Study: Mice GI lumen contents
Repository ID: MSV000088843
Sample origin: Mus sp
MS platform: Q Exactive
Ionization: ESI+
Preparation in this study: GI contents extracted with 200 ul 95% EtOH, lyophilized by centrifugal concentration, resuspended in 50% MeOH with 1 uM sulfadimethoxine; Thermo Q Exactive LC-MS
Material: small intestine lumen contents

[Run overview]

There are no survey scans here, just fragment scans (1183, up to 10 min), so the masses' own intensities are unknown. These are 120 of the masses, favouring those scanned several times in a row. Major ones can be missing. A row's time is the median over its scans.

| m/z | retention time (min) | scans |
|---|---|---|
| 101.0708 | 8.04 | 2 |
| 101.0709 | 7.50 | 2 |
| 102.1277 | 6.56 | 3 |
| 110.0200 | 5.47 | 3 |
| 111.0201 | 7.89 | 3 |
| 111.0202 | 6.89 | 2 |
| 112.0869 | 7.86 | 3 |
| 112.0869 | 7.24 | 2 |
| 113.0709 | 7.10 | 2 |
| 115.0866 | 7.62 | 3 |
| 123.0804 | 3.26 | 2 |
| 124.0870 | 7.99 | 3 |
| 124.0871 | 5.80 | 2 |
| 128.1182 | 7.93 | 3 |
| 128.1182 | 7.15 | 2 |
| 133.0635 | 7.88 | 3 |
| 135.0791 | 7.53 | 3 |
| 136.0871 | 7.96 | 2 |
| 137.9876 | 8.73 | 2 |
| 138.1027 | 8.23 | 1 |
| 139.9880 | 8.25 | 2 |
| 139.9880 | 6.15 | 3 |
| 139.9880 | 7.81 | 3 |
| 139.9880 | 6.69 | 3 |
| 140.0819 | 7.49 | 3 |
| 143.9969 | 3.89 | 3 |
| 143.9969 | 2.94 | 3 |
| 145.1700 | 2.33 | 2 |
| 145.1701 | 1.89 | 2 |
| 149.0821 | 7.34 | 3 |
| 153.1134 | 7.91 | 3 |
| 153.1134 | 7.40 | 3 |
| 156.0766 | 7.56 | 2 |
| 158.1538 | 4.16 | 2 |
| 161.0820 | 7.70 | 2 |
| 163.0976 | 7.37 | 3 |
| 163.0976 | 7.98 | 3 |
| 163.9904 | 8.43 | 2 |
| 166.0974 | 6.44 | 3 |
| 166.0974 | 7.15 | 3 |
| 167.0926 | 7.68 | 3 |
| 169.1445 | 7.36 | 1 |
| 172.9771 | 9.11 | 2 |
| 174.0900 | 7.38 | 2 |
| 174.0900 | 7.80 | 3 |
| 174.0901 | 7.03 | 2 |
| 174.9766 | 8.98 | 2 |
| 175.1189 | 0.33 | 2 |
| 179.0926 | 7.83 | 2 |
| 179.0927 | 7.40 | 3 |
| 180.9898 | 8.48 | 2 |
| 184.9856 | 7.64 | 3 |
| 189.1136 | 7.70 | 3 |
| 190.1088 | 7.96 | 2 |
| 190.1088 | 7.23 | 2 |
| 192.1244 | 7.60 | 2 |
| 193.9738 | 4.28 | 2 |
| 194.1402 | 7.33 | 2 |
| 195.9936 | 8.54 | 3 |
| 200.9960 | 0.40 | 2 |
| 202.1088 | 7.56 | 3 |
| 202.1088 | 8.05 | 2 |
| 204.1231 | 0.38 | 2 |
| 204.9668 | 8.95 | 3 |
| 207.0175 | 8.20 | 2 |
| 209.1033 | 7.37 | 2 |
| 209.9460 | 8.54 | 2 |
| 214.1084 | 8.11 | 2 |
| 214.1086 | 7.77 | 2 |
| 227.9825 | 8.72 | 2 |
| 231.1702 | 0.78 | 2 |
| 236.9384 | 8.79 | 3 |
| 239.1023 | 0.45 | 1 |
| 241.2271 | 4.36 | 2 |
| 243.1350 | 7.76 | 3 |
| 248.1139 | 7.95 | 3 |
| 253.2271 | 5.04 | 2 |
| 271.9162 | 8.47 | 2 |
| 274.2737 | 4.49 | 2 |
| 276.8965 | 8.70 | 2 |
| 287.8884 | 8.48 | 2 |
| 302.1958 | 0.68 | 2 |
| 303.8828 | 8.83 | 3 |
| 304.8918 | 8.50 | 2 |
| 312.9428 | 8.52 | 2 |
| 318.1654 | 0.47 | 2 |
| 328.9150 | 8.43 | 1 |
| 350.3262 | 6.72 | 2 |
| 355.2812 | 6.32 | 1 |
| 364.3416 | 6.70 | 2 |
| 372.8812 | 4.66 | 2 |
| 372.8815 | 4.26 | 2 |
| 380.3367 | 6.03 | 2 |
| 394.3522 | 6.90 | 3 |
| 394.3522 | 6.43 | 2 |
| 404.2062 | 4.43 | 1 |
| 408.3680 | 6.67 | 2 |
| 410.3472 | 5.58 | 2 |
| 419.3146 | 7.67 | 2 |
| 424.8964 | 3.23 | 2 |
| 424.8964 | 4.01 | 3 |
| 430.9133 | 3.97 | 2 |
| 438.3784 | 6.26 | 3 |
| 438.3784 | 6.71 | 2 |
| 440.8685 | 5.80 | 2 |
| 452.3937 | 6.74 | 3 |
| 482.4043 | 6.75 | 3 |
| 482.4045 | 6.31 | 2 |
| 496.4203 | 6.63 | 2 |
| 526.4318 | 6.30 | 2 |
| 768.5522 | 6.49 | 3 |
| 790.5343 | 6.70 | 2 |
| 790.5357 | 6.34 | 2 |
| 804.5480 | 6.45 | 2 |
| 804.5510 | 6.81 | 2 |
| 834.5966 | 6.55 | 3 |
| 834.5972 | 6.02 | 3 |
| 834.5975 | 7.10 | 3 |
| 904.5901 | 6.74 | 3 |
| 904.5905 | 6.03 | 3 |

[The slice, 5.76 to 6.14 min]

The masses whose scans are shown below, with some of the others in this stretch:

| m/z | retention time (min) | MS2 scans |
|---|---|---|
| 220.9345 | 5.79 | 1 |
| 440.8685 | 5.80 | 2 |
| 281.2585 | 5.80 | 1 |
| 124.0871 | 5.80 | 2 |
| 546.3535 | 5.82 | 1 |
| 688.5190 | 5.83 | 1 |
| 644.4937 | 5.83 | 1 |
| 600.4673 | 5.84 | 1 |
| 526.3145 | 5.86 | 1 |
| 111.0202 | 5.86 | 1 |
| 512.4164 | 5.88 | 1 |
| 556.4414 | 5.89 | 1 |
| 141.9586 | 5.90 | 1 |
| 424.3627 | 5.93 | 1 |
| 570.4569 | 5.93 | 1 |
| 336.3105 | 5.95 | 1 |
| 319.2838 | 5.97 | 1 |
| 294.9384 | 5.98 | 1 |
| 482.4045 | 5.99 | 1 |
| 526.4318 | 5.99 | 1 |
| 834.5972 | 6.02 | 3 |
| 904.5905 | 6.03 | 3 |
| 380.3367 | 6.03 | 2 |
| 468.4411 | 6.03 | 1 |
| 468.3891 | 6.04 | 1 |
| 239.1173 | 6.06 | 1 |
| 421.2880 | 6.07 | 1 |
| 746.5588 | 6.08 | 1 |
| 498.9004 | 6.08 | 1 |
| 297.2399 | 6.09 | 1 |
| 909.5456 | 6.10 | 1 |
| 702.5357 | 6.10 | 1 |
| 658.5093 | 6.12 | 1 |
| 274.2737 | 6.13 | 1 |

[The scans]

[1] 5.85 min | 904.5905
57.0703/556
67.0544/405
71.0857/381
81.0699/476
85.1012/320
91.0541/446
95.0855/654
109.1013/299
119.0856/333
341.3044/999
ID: Tentatively the lipid PI 38:4 (C47H83O13P, [M+NH4]+). Confidence 0.60.

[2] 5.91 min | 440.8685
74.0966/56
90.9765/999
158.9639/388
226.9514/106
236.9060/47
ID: Likely inorganic or metal-containing ion. Confidence 0.80.

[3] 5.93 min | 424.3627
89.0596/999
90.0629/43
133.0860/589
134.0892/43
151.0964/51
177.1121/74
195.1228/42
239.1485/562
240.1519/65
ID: [M+NH4]+ of C22H46O6; probably Laureth-5, CCCCCCCCCCCCOCCOCCOCCOCCOCCO or a near isomer. Confidence 0.78. Likely class: Organooxygen compounds.
Chance of each structure for C22H46O6 [M+NH4]+: Laureth-5, CCCCCCCCCCCCOCCOCCOCCOCCOCCO (49%); CCCCCCCCCCC(C)OCCOCCOCCOCCOCCO (17%); CCCCCCCCCC(CC)OCCOCCOCCOCCOCCO (9%); CCCCCCCC(CCCC)OCCOCCOCCOCCOCCO (4%); none of these (21%)

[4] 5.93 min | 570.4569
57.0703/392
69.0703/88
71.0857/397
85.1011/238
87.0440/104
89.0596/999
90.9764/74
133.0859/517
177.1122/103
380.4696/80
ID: [M+NH4]+ of C29H60O9; a weak lead is CCCCCCCCCCCCCOCCOCCOCCOCCOCCOCCOCCOCCO or something close to it. Confidence 0.53. Likely class: Organooxygen compounds.

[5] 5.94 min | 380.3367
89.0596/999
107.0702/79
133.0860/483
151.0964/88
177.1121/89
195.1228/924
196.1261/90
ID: [M+NH4]+ of C20H42O5; a weak lead is 3,6,9,12-Tetraoxatetracosan-1-ol, CCCCCCCCCCCCOCCOCCOCCOCCO or something close to it. Confidence 0.69. Likely class: Organooxygen compounds.

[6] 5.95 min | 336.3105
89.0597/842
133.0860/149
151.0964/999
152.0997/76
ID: [M+NH4]+ of C18H38O4; probably Triethylene Glycol Monododecyl Ether, CCCCCCCCCCCCOCCOCCOCCO or a near isomer. Confidence 0.78. Likely class: Organooxygen compounds.

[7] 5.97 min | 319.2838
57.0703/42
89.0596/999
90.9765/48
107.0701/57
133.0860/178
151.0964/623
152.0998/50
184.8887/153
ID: Elutes with scan 6, and together they fit one molecule, C18H38O4, as [M+NH4]+ there and [M+H]+ here. Assigned ions: 151.0964 C6H15O4+, 107.0701 C4H11O3+, 57.0703 C4H9+. [M+H]+ of C18H38O4; probably Triethylene Glycol Monododecyl Ether, CCCCCCCCCCCCOCCOCCOCCO or a near isomer. Confidence 0.79. Likely class: Organooxygen compounds.

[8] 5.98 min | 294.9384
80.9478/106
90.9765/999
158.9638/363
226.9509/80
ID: Likely salt cluster ion. Confidence 0.80.

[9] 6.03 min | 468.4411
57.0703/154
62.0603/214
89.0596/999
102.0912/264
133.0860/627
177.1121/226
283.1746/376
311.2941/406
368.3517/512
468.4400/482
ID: [M+H]+ of C29H57NO3; a weak lead is CCCCCCCCCCCCCCCCCC(=O)OCCN1C(C)(C)CC(O)CC1(C)C or something close to it. Confidence 0.51. Likely class: Fatty Acyls.
Chance of each structure for C29H57NO3 [M+H]+: CCCCCCCCCCCCCCCCCC(=O)OCCN1C(C)(C)CC(O)CC1(C)C (39%); none of these (61%)

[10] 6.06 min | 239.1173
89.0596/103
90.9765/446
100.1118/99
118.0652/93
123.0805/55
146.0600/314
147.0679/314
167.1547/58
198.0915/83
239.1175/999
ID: Best ion formula, uncertain: C15H15N2O+. This spectrum alone may not be enough to confirm it. Confidence 0.84.

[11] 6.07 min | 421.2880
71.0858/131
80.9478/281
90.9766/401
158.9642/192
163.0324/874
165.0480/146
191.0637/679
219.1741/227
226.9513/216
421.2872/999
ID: Low-mass fragments fit 71.0858 C5H11+.

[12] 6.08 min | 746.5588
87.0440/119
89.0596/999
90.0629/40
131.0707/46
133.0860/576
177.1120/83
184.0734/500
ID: Low-mass fragments fit 133.0860 C6H13O3+, 89.0596 C4H9O2+, 87.0440 C4H7O2+.

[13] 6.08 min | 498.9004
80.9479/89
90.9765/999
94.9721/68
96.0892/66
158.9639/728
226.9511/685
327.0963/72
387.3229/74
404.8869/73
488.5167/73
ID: Likely salt cluster ion. Confidence 0.96.

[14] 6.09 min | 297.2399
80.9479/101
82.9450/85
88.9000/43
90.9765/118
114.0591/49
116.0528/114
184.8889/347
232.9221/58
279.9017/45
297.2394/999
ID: Composition C16H34NaO3+; not identified further. This ion alone may not settle the call.

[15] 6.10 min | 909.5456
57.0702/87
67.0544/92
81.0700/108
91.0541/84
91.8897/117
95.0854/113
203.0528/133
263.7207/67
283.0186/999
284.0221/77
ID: This mass peaks at the same time as that of scan 1, and together they fit one molecule, C47H83O13P, as [M+NH4]+ there and [M+Na]+ here. The ion is then C47H83NaO13P+.

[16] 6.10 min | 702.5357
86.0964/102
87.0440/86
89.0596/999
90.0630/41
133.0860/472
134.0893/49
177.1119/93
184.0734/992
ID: Low-mass fragments fit 133.0860 C6H13O3+, 89.0596 C4H9O2+, 87.0440 C4H7O2+, 86.0964 C5H12N+.

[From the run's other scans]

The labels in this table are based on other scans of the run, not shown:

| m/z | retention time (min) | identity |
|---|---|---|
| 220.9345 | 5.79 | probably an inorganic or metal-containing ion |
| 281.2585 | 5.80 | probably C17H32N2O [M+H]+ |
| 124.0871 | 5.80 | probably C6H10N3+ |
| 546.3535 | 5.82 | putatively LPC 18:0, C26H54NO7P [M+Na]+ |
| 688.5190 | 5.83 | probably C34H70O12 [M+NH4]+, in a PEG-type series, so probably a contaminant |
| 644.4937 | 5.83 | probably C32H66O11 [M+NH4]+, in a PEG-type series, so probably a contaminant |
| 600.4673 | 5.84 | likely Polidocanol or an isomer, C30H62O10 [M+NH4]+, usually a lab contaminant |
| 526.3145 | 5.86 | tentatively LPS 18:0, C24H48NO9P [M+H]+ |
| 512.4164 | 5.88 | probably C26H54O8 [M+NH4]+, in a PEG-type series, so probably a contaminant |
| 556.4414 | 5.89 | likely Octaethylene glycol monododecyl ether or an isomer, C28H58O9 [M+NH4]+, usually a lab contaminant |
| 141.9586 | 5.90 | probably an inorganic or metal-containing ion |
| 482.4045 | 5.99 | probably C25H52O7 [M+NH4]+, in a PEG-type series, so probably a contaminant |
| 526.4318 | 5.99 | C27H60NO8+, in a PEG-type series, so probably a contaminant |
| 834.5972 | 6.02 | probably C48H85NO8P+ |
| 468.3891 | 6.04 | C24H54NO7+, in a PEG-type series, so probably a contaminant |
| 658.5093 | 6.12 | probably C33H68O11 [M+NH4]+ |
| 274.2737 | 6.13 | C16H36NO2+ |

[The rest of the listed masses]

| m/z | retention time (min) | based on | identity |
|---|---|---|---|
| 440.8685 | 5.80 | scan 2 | probably an inorganic or metal-containing ion |
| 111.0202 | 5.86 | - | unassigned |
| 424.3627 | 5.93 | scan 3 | likely Laureth-5 or an isomer, C22H46O6 [M+NH4]+, usually a lab contaminant |
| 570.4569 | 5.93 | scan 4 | tentatively CCCCCCCCCCCCCOCCOCCOCCOCCOCCOCCOCCOCCO or an isomer, C29H60O9 [M+NH4]+, usually a lab contaminant |
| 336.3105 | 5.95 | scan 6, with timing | probably [M+NH4]+ of the molecule that gives 319.2838 (likely Triethylene Glycol Monododecyl Ether or an isomer), usually a lab contaminant |
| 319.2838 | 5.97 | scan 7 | likely Triethylene Glycol Monododecyl Ether or an isomer, C18H38O4 [M+H]+, usually a lab contaminant |
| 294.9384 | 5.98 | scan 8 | probably a salt cluster ion |
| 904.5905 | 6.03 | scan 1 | tentatively PI 38:4, C47H83O13P [M+NH4]+ |
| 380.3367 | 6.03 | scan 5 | tentatively 3,6,9,12-Tetraoxatetracosan-1-ol or an isomer, C20H42O5 [M+NH4]+, usually a lab contaminant |
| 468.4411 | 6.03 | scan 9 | tentatively CCCCCCCCCCCCCCCCCC(=O)OCCN1C(C)(C)CC(O)CC1(C)C or an isomer, C29H57NO3 [M+H]+, usually a lab contaminant |
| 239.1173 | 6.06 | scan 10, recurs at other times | tentatively C15H15N2O+ (perhaps background, or a peak's tail) |
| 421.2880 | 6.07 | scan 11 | unassigned |
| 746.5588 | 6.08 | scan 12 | unassigned |
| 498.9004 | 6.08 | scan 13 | probably a salt cluster ion |
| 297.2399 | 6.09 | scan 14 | probably C16H34NaO3+ |
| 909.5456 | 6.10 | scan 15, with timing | probably [M+Na]+ of the molecule that gives 904.5905 (tentatively PI 38:4) |
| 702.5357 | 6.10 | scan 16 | unassigned |

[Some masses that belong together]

- At 5.97 min, 2 masses probably come from one molecule, likely Triethylene Glycol Monododecyl Ether or an isomer (C18H38O4), usually a lab contaminant: 319.2838 [M+H]+ and 336.3105 [M+NH4]+.
- At 6.03 min, 2 masses probably come from one molecule, tentatively PI 38:4 (C47H83O13P): 904.5905 [M+NH4]+ and 909.5456 [M+Na]+.